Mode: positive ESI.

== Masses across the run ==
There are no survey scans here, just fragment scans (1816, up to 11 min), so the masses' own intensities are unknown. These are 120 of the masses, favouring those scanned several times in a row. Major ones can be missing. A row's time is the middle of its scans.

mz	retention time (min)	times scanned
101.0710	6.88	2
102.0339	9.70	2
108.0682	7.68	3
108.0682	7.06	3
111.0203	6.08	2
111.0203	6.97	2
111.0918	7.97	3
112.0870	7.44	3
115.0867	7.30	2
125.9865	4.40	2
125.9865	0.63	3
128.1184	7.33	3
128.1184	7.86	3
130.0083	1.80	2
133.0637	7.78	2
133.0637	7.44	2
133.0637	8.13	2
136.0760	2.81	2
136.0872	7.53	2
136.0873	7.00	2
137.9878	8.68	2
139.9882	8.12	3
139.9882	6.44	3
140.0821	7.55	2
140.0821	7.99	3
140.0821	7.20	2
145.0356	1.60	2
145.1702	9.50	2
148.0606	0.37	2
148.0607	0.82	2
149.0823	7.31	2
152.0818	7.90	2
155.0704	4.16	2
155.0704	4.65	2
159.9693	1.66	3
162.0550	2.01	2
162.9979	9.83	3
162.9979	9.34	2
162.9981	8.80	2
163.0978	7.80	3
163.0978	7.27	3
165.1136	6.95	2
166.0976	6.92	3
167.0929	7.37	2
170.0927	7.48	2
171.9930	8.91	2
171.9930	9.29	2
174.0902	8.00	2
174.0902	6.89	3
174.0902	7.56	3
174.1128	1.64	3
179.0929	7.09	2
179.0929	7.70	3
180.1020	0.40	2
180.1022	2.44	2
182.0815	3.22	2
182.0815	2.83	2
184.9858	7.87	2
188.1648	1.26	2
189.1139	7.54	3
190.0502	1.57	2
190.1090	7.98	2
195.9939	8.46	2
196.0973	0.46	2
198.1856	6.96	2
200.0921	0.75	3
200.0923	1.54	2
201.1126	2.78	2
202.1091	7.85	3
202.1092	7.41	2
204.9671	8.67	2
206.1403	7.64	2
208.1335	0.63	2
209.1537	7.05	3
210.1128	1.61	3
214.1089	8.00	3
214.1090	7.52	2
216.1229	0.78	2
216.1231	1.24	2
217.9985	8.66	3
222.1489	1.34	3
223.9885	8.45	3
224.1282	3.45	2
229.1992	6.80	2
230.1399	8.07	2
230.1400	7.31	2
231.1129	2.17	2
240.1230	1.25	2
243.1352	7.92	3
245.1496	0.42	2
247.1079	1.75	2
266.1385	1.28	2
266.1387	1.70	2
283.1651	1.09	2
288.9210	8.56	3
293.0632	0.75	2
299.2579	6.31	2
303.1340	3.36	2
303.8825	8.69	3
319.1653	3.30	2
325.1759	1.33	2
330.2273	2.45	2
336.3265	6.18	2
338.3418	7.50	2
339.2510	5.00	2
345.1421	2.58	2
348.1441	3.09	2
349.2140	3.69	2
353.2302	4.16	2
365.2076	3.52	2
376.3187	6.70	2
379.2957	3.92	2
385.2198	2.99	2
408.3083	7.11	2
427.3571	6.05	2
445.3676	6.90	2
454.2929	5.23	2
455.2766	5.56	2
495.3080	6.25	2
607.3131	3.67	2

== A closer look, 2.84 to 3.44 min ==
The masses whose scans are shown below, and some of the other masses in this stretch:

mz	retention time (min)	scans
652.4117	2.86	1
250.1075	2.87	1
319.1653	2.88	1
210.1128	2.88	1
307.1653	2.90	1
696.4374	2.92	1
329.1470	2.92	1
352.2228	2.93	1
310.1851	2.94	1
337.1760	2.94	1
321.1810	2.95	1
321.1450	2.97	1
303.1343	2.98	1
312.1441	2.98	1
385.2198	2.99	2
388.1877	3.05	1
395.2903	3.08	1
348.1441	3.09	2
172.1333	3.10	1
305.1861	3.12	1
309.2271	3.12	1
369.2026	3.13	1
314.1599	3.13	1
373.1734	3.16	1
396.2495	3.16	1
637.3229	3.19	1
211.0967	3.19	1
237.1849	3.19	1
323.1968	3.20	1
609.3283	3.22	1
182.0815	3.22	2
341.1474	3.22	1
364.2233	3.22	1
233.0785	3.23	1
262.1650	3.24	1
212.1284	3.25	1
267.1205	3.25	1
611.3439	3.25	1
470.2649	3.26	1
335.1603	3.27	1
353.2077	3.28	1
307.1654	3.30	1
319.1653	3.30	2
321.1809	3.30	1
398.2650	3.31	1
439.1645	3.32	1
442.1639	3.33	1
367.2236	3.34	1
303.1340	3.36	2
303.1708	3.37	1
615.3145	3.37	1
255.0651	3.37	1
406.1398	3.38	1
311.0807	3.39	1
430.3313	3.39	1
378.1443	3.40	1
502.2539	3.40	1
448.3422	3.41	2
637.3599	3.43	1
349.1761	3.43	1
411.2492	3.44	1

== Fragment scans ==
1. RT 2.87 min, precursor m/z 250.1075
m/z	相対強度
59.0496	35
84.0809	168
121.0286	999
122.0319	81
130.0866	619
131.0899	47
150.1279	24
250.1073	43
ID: C13H16NO4+; most likely C13H15NO4 as [M+H]+. No structure assigned. Confidence 0.98.
Ranked candidates for C13H15NO4 [M+H]+:
- 1-(4-hydroxybenzoyl)piperidine-2-carboxylic acid, O=C(O)C1CCCCN1C(=O)c1ccc(O)cc1, p=0.12
- 1-(4-hydroxybenzoyl)-2-methylpyrrolidine-2-carboxylic acid, CC1(C(=O)O)CCCN1C(=O)c1ccc(O)cc1, p=0.05
- not listed, p=0.83
Peak assignments:
- 84.0809 = C5H10N+
- 121.0286 = C7H5O2+
- 130.0866 = C6H12NO2+
- 250.1073 = C13H16NO4+ (precursor)

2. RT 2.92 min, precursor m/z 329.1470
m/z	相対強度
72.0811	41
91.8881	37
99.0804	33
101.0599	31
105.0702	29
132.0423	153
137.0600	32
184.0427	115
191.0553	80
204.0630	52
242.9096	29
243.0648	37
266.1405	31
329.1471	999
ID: C16H22N2NaO4+; most likely C16H22N2O4 as [M+Na]+. No structure assigned. Confidence 0.91. Likely class: Carboxylic acids and derivatives.
Ranked candidates for C16H22N2O4 [M+Na]+:
- inproquone, CCCOC1=C(N2CC2)C(=O)C(OCCC)=C(N2CC2)C1=O, p=0.41
- Diatretol, COC1(CC(C)C)NC(=O)C(O)(Cc2ccccc2)NC1=O, p=0.09
- not listed, p=0.50
Peak assignments:
- 72.0811 = C4H10N+
- 99.0804 = C6H11O+
- 101.0599 = C5H9O2+
- 105.0702 = C8H9+
- 132.0423 = C6H7NNaO+
- 137.0600 = C8H9O2+
- 191.0553 = C8H10NNaO3+•
- 204.0630 = C9H11NNaO3+
- 329.1471 = C16H22N2NaO4+ (precursor)

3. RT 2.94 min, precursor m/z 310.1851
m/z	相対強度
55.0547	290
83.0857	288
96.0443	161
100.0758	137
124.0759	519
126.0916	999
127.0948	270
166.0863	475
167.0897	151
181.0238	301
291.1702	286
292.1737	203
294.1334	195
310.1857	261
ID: Small ions: 126.0916 C7H12NO+, 124.0759 C7H10NO+, 100.0758 C5H10NO+, 96.0443 C5H6NO+, 83.0857 C6H11+, 55.0547 C4H7+. Candidate ion formulas, none certain: C13H28NO7+, score 0.48. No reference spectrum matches.

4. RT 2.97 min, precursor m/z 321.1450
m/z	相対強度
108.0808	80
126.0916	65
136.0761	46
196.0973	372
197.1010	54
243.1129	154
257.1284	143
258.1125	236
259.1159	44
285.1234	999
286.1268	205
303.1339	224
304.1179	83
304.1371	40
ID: Tentative composition C16H21N2O5+. Confidence 0.81.
Peak assignments:
- 108.0808 = C7H10N+
- 126.0916 = C7H12NO+
- 136.0761 = C8H10NO+
- 196.0973 = C10H14NO3+
- 243.1129 = C14H15N2O2+
- 257.1284 = C15H17N2O2+
- 258.1125 = C15H16NO3+
- 285.1234 = C16H17N2O3+
- 303.1339 = C16H19N2O4+
- 304.1179 = C16H18NO5+

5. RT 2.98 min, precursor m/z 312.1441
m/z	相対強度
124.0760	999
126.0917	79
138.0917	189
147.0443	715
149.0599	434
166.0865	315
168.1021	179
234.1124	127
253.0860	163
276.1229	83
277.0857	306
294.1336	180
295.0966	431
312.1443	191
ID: C15H22NO6+; most likely C15H21NO6 as [M+H]+. No structure assigned. Confidence 0.72.
Peak assignments:
- 124.0760 = C7H10NO+
- 126.0917 = C7H12NO+
- 138.0917 = C8H12NO+
- 147.0443 = C9H7O2+
- 149.0599 = C9H9O2+
- 166.0865 = C9H12NO2+
- 168.1021 = C9H14NO2+
- 234.1124 = C13H16NO3+
- 276.1229 = C15H18NO4+
- 294.1336 = C15H20NO5+
- 312.1443 = C15H22NO6+ (precursor)

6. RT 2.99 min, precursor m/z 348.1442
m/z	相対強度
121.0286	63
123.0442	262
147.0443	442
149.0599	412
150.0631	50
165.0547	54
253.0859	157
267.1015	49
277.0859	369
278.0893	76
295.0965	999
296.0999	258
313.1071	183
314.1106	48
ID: C18H22NO6+; most likely C18H18O6 as [M+NH4]+. No structure assigned. Confidence 0.99.
Ranked candidates for C18H18O6 [M+NH4]+:
- O=C(O)CC(c1cccc(O)c1)C(CC(=O)O)c1cccc(O)c1 (in silico), p=0.12
- O=C(O)CCc1ccc(Oc2cc(CCC(=O)O)ccc2O)cc1, p=0.04
- not listed, p=0.84
Peak assignments:
- 121.0286 = C7H5O2+
- 123.0442 = C7H7O2+
- 147.0443 = C9H7O2+
- 149.0599 = C9H9O2+
- 165.0547 = C9H9O3+
- 253.0859 = C16H13O3+
- 267.1015 = C17H15O3+
- 277.0859 = C18H13O3+
- 295.0965 = C18H15O4+
- 313.1071 = C18H17O5+

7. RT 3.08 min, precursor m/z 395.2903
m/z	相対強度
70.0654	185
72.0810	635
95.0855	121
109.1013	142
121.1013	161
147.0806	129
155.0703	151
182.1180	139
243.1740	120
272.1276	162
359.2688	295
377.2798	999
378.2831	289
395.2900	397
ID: Composition C22H39N2O4+; not identified further. Confidence 0.97.
Peak assignments:
- 70.0654 = C4H8N+
- 72.0810 = C4H10N+
- 95.0855 = C7H11+
- 109.1013 = C8H13+
- 121.1013 = C9H13+
- 147.0806 = C10H11O+
- 155.0703 = C8H11O3+
- 182.1180 = C10H16NO2+
- 359.2688 = C22H35N2O2+
- 377.2798 = C22H37N2O3+
- 395.2900 = C22H39N2O4+ (precursor)

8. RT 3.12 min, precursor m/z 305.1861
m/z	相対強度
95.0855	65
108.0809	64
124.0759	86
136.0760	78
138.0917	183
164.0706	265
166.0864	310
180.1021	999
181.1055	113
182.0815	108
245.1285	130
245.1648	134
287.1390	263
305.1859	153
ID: Composition C17H25N2O3+; not identified further. Confidence 0.98.
Peak assignments:
- 95.0855 = C7H11+
- 108.0809 = C7H10N+
- 124.0759 = C7H10NO+
- 136.0760 = C8H10NO+
- 138.0917 = C8H12NO+
- 164.0706 = C9H10NO2+
- 166.0864 = C9H12NO2+
- 180.1021 = C10H14NO2+
- 182.0815 = C9H12NO3+
- 245.1285 = C14H17N2O2+
- 245.1648 = C15H21N2O+
- 305.1859 = C17H25N2O3+ (precursor)

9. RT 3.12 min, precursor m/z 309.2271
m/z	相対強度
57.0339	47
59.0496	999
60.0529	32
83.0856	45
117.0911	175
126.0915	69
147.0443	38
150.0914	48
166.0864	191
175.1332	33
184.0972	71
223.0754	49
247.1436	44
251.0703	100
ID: C15H33O6+; most likely C15H32O6 as [M+H]+. No structure assigned. Confidence 0.96.
Peak assignments:
- 57.0339 = C3H5O+
- 59.0496 = C3H7O+
- 83.0856 = C6H11+
- 117.0911 = C6H13O2+

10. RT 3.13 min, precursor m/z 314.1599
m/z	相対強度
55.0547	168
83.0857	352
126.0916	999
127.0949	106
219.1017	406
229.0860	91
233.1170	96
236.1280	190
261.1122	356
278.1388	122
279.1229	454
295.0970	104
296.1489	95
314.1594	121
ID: Tentative composition C15H24NO6+. Confidence 0.84.
Peak assignments:
- 55.0547 = C4H7+
- 83.0857 = C6H11+
- 126.0916 = C7H12NO+
- 219.1017 = C13H15O3+
- 229.0860 = C14H13O3+
- 233.1170 = C14H17O3+
- 236.1280 = C13H18NO3+
- 261.1122 = C15H17O4+
- 278.1388 = C15H20NO4+
- 279.1229 = C15H19O5+
- 296.1489 = C15H22NO5+
- 314.1594 = C15H24NO6+ (precursor)

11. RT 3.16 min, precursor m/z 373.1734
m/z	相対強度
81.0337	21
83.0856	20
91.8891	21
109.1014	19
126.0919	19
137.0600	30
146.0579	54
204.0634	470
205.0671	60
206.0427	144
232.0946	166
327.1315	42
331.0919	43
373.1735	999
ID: Composition C18H26N2NaO5+; not identified further. This ion alone may not settle the call. Confidence 0.90.
Peak assignments:
- 81.0337 = C5H5O+
- 83.0856 = C6H11+
- 109.1014 = C8H13+
- 126.0919 = C7H12NO+
- 137.0600 = C8H9O2+
- 146.0579 = C7H9NNaO+
- 204.0634 = C9H11NNaO3+
- 206.0427 = C8H9NNaO4+
- 232.0946 = C11H15NNaO3+
- 327.1315 = C16H20N2NaO4+
- 373.1735 = C18H26N2NaO5+ (precursor)

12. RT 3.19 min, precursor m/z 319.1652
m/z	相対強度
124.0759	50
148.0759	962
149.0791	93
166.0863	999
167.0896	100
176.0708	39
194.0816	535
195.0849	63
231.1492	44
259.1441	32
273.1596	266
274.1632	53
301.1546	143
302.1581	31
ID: Composition C17H23N2O4+; not identified further. Confidence 1.00.
Peak assignments:
- 124.0759 = C7H10NO+
- 148.0759 = C9H10NO+
- 166.0863 = C9H12NO2+
- 194.0816 = C10H12NO3+
- 231.1492 = C14H19N2O+
- 273.1596 = C16H21N2O2+
- 301.1546 = C17H21N2O3+

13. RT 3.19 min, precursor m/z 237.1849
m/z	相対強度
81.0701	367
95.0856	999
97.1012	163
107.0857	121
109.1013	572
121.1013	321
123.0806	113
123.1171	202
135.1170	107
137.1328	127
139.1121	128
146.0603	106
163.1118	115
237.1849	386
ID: C15H25O2+; most likely C15H24O2 as [M+H]+. No structure assigned. Confidence 0.85.
Peak assignments:
- 81.0701 = C6H9+
- 95.0856 = C7H11+
- 97.1012 = C7H13+
- 107.0857 = C8H11+
- 109.1013 = C8H13+
- 121.1013 = C9H13+
- 123.0806 = C8H11O+
- 123.1171 = C9H15+
- 135.1170 = C10H15+
- 137.1328 = C10H17+
- 139.1121 = C9H15O+
- 163.1118 = C11H15O+
- 237.1849 = C15H25O2+ (precursor)

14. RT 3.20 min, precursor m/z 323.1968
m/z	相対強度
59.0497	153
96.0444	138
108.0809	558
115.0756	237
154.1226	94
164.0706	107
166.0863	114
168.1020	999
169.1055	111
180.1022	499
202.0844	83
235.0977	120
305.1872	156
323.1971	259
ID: Tentative composition C17H27N2O4+. Confidence 0.64.
Peak assignments:
- 59.0497 = C3H7O+
- 96.0444 = C5H6NO+
- 108.0809 = C7H10N+
- 115.0756 = C6H11O2+
- 154.1226 = C9H16NO+
- 164.0706 = C9H10NO2+
- 166.0863 = C9H12NO2+
- 168.1020 = C9H14NO2+
- 180.1022 = C10H14NO2+
- 235.0977 = C13H15O4+
- 305.1872 = C17H25N2O3+
- 323.1971 = C17H27N2O4+ (precursor)

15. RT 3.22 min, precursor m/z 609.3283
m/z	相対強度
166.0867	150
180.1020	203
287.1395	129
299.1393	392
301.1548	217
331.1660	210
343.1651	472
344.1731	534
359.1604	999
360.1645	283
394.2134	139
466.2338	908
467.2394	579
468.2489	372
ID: C33H45N4O7+; most likely C33H44N4O7 as [M+H]+. No structure assigned. Confidence 0.94. Likely class: Tetrapyrroles and derivatives.
Peak assignments:
- 166.0867 = C9H12NO2+
- 180.1020 = C10H14NO2+
- 287.1395 = C16H19N2O3+
- 299.1393 = C17H19N2O3+
- 301.1548 = C17H21N2O3+
- 331.1660 = C18H23N2O4+
- 343.1651 = C19H23N2O4+
- 344.1731 = C19H24N2O4+•
- 359.1604 = C19H23N2O5+
- 394.2134 = C23H28N3O3+
- 466.2338 = C26H32N3O5+
- 468.2489 = C26H34N3O5+

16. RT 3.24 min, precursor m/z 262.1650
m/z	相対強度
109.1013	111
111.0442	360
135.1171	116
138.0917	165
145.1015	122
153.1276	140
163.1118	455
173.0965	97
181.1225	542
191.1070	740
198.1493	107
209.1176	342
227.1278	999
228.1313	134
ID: Composition C12H24NO5+; not identified further. Confidence 1.00.
Peak assignments:
- 109.1013 = C8H13+
- 111.0442 = C6H7O2+
- 135.1171 = C10H15+
- 145.1015 = C11H13+
- 153.1276 = C10H17O+
- 163.1118 = C11H15O+
- 173.0965 = C12H13O+
- 181.1225 = C11H17O2+
- 191.1070 = C12H15O2+
- 198.1493 = C11H20NO2+
- 209.1176 = C12H17O3+
- 227.1278 = C12H19O4+

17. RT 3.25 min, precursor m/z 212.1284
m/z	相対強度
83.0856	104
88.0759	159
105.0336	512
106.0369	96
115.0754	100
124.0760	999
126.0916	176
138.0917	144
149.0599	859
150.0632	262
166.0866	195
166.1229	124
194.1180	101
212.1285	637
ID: Composition C11H18NO3+; not identified further. Confidence 1.00.
Peak assignments:
- 83.0856 = C6H11+
- 88.0759 = C4H10NO+
- 105.0336 = C7H5O+
- 115.0754 = C6H11O2+
- 124.0760 = C7H10NO+
- 126.0916 = C7H12NO+
- 138.0917 = C8H12NO+
- 149.0599 = C9H9O2+
- 166.0866 = C9H12NO2+
- 166.1229 = C10H16NO+
- 194.1180 = C11H16NO2+
- 212.1285 = C11H18NO3+ (precursor)

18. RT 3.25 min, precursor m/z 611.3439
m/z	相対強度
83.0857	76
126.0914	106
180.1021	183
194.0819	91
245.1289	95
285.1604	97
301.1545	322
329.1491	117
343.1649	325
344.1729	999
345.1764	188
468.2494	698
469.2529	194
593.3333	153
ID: C33H47N4O7+; most likely C33H46N4O7 as [M+H]+. No structure assigned. Confidence 0.96.
Peak assignments:
- 83.0857 = C6H11+
- 126.0914 = C7H12NO+
- 180.1021 = C10H14NO2+
- 194.0819 = C10H12NO3+
- 245.1289 = C14H17N2O2+
- 285.1604 = C17H21N2O2+
- 301.1545 = C17H21N2O3+
- 329.1491 = C18H21N2O4+
- 343.1649 = C19H23N2O4+
- 344.1729 = C19H24N2O4+•
- 468.2494 = C26H34N3O5+
- 593.3333 = C33H45N4O6+

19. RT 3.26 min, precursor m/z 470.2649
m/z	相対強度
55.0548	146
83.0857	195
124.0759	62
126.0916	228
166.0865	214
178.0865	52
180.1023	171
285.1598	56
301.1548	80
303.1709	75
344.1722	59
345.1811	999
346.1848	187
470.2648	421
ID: Composition C26H36N3O5+; not identified further. Possibly formed in the source. Confidence 0.91.
Peak assignments:
- 55.0548 = C4H7+
- 83.0857 = C6H11+
- 124.0759 = C7H10NO+
- 126.0916 = C7H12NO+
- 166.0865 = C9H12NO2+
- 178.0865 = C10H12NO2+
- 180.1023 = C10H14NO2+
- 285.1598 = C17H21N2O2+
- 301.1548 = C17H21N2O3+
- 303.1709 = C17H23N2O3+
- 345.1811 = C19H25N2O4+
- 470.2648 = C26H36N3O5+ (precursor)

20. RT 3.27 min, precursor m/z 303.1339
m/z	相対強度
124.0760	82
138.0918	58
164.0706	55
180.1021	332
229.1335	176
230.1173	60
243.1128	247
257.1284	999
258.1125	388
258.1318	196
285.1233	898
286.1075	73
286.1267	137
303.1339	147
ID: Composition C16H19N2O4+; not identified further. Confidence 1.00.
Peak assignments:
- 124.0760 = C7H10NO+
- 138.0918 = C8H12NO+
- 164.0706 = C9H10NO2+
- 180.1021 = C10H14NO2+
- 229.1335 = C14H17N2O+
- 230.1173 = C14H16NO2+
- 243.1128 = C14H15N2O2+
- 257.1284 = C15H17N2O2+
- 258.1125 = C15H16NO3+
- 285.1233 = C16H17N2O3+
- 286.1075 = C16H16NO4+
- 303.1339 = C16H19N2O4+ (precursor)

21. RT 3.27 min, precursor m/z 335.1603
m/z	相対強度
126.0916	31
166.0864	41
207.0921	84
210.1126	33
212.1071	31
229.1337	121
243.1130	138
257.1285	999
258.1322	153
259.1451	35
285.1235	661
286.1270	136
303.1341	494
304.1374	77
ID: C17H23N2O5+; most likely C17H22N2O5 as [M+H]+. No structure assigned. Confidence 0.99.
Peak assignments:
- 166.0864 = C9H12NO2+
- 207.0921 = C14H11N2+
- 229.1337 = C14H17N2O+
- 243.1130 = C14H15N2O2+
- 257.1285 = C15H17N2O2+
- 285.1235 = C16H17N2O3+
- 303.1341 = C16H19N2O4+

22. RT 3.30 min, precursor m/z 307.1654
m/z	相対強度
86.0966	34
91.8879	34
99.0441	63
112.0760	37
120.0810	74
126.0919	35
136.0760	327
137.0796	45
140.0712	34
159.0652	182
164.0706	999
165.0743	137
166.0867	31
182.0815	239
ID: Tentative composition C16H23N2O4+. This ion alone may not settle the call. Confidence 0.78.
Peak assignments:
- 99.0441 = C5H7O2+
- 120.0810 = C8H10N+
- 136.0760 = C8H10NO+
- 159.0652 = C7H11O4+
- 164.0706 = C9H10NO2+
- 182.0815 = C9H12NO3+

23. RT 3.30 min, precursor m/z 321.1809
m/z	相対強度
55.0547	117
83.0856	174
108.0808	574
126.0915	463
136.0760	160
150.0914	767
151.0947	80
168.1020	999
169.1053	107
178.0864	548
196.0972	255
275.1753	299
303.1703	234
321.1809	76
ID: C17H25N2O4+; most likely C17H24N2O4 as [M+H]+. No structure assigned. Confidence 0.92.
Peak assignments:
- 55.0547 = C4H7+
- 83.0856 = C6H11+
- 108.0808 = C7H10N+
- 126.0915 = C7H12NO+
- 136.0760 = C8H10NO+
- 150.0914 = C9H12NO+
- 168.1020 = C9H14NO2+
- 178.0864 = C10H12NO2+
- 196.0972 = C10H14NO3+
- 275.1753 = C16H23N2O2+
- 303.1703 = C17H23N2O3+
- 321.1809 = C17H25N2O4+ (precursor)

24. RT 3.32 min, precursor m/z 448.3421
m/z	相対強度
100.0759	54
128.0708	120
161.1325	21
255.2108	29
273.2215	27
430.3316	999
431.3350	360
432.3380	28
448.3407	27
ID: Composition C27H46NO4+; not identified further. Confidence 1.00. Likely class: Steroids and steroid derivatives.
Peak assignments:
- 100.0759 = C5H10NO+
- 128.0708 = C6H10NO2+
- 430.3316 = C27H44NO3+
- 448.3407 = C27H46NO4+ (precursor)

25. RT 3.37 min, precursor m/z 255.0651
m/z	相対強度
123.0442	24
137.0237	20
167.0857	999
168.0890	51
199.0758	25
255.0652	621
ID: Tentatively Daidzein, O=c1c(-c2ccc(O)cc2)coc2cc(O)ccc12 or a related isomer (C15H10O4, [M+H]+). Confidence 0.63.
Ranked candidates for C15H10O4 [M+H]+:
- Daidzein, O=c1c(-c2ccc(O)cc2)coc2cc(O)ccc12, p=0.38
- Hispidol, O=C1C(=Cc2ccc(O)cc2)Oc2cc(O)ccc21, p=0.11
- O=C1C(=Cc2ccccc2O)Oc2cc(O)ccc21, p=0.04
- O=C1C(=Cc2ccccc2O)Oc2ccc(O)cc21, p=0.03
- not listed, p=0.44
Peak assignments:
- 167.0857 = C13H11+
- 255.0652 = C15H11O4+ (precursor)

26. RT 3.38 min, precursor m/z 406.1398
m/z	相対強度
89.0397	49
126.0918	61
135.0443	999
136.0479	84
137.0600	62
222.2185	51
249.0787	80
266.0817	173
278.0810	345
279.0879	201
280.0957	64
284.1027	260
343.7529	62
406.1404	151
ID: C22H20N3O5+; most likely C22H19N3O5 as [M+H]+. No structure assigned. Confidence 0.97.
Ranked candidates for C22H19N3O5 [M+H]+:
- CN1CC(=O)N2C(Cc3c([nH]c4cc(O)ccc34)C2c2ccc3c(c2)OCO3)C1=O, p=0.06
- CN1CC(=O)N2C(Cc3c([nH]c4cccc(O)c34)C2c2ccc3c(c2)OCO3)C1=O, p=0.04
- not listed, p=0.90
Peak assignments:
- 89.0397 = C7H5+
- 126.0918 = C7H12NO+
- 135.0443 = C8H7O2+
- 137.0600 = C8H9O2+
- 266.0817 = C16H12NO3+
- 278.0810 = C17H12NO3+
- 284.1027 = C15H14N3O3+
- 406.1404 = C22H20N3O5+ (precursor)

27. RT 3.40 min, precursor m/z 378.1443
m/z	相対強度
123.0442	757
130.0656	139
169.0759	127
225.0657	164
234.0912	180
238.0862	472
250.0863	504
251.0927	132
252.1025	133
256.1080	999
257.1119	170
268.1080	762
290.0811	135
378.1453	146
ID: Likely CN1CC(=O)N2C(Cc3c([nH]c4ccccc34)C2c2ccc(O)c(O)c2)C1=O or a close isomer (C21H19N3O4, [M+H]+). Confidence 0.74.
Peak assignments:
- 123.0442 = C7H7O2+
- 130.0656 = C9H8N+
- 169.0759 = C11H9N2+
- 225.0657 = C13H9N2O2+
- 234.0912 = C16H12NO+
- 238.0862 = C15H12NO2+
- 250.0863 = C16H12NO2+
- 252.1025 = C16H14NO2+
- 256.1080 = C14H14N3O2+
- 268.1080 = C15H14N3O2+
- 290.0811 = C18H12NO3+
- 378.1453 = C21H20N3O4+ (precursor)

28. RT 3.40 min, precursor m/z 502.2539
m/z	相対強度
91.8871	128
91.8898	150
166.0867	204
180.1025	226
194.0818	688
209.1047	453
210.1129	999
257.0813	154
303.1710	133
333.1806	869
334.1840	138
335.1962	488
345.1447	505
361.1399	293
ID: Small ions: 166.0867 C9H12NO2+. Formula: undetermined. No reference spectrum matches.

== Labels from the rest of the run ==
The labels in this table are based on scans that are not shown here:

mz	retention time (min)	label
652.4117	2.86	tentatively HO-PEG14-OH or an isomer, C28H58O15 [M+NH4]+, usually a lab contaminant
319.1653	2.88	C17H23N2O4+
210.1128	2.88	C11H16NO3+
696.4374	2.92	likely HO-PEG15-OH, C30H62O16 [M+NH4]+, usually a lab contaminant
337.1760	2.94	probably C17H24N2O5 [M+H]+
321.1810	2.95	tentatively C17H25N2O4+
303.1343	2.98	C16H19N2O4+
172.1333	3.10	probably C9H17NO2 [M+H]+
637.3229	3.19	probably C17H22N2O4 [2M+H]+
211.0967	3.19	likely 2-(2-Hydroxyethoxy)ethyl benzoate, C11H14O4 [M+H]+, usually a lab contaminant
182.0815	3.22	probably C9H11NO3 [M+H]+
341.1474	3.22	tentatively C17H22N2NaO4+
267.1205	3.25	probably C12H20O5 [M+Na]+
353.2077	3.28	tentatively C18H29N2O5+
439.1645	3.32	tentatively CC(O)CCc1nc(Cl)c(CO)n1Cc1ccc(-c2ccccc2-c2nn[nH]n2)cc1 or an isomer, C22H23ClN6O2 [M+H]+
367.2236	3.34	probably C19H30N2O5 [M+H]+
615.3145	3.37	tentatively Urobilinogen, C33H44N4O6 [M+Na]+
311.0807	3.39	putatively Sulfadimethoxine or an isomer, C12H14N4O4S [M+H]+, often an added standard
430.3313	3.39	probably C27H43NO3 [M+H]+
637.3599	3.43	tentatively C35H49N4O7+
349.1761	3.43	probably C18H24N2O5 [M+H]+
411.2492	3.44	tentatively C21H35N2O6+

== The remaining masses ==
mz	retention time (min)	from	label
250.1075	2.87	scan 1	probably C13H15NO4 [M+H]+
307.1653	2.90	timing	probably [M+H]+ of the molecule that gives 329.1470 (C16H22N2O4)
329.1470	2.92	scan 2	probably C16H22N2O4 [M+Na]+
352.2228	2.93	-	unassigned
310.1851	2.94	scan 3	unassigned
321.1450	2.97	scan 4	tentatively C16H21N2O5+
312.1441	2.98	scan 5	probably C15H21NO6 [M+H]+
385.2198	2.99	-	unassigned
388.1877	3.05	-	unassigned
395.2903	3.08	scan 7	C22H39N2O4+
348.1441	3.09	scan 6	probably C18H18O6 [M+NH4]+
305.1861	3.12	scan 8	C17H25N2O3+
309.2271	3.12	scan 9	probably C15H32O6 [M+H]+
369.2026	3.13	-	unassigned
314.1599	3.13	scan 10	tentatively C15H24NO6+
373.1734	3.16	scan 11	probably C18H26N2NaO5+
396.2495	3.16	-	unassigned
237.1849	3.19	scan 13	probably C15H24O2 [M+H]+
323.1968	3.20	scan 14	tentatively C17H27N2O4+
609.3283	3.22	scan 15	probably C33H44N4O7 [M+H]+
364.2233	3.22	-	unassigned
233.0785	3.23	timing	probably [M+Na]+ of the molecule that gives 211.0967 (likely 2-(2-Hydroxyethoxy)ethyl benzoate), usually a lab contaminant
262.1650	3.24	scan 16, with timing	probably [M+NH4]+ of the molecule that gives 267.1205 (C12H20O5)
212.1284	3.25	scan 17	C11H18NO3+
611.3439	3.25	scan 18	probably C33H46N4O7 [M+H]+
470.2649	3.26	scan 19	probably C26H36N3O5+
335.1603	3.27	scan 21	probably C17H22N2O5 [M+H]+
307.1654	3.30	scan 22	tentatively C16H23N2O4+
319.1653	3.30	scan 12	C17H23N2O4+
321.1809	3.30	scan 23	probably C17H24N2O4 [M+H]+
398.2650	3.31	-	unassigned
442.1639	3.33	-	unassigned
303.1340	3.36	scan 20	C16H19N2O4+
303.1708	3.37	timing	probably [M+H-H2O]+ of the molecule that gives 321.1809 (C17H24N2O4)
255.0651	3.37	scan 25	tentatively Daidzein or an isomer, C15H10O4 [M+H]+
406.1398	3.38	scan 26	probably C22H19N3O5 [M+H]+
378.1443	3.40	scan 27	likely CN1CC(=O)N2C(Cc3c([nH]c4ccccc34)C2c2ccc(O)c(O)c2)C1=O or an isomer, C21H19N3O4 [M+H]+
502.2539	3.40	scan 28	unassigned
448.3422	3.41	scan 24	C27H46NO4+

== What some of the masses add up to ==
- At 2.92 min, 2 masses probably come from one molecule, C16H22N2O4: 329.1470 [M+Na]+ and 307.1653 [M+H]+.
- At 3.19 min, 2 masses probably come from one molecule, likely 2-(2-Hydroxyethoxy)ethyl benzoate (C11H14O4), usually a lab contaminant: 211.0967 [M+H]+ and 233.0785 [M+Na]+.
- At 3.25 min, 2 masses probably come from one molecule, C12H20O5: 267.1205 [M+Na]+ and 262.1650 [M+NH4]+.
- At 3.30 min, 2 masses probably come from one molecule, C17H24N2O4: 321.1809 [M+H]+ and 303.1708 [M+H-H2O]+.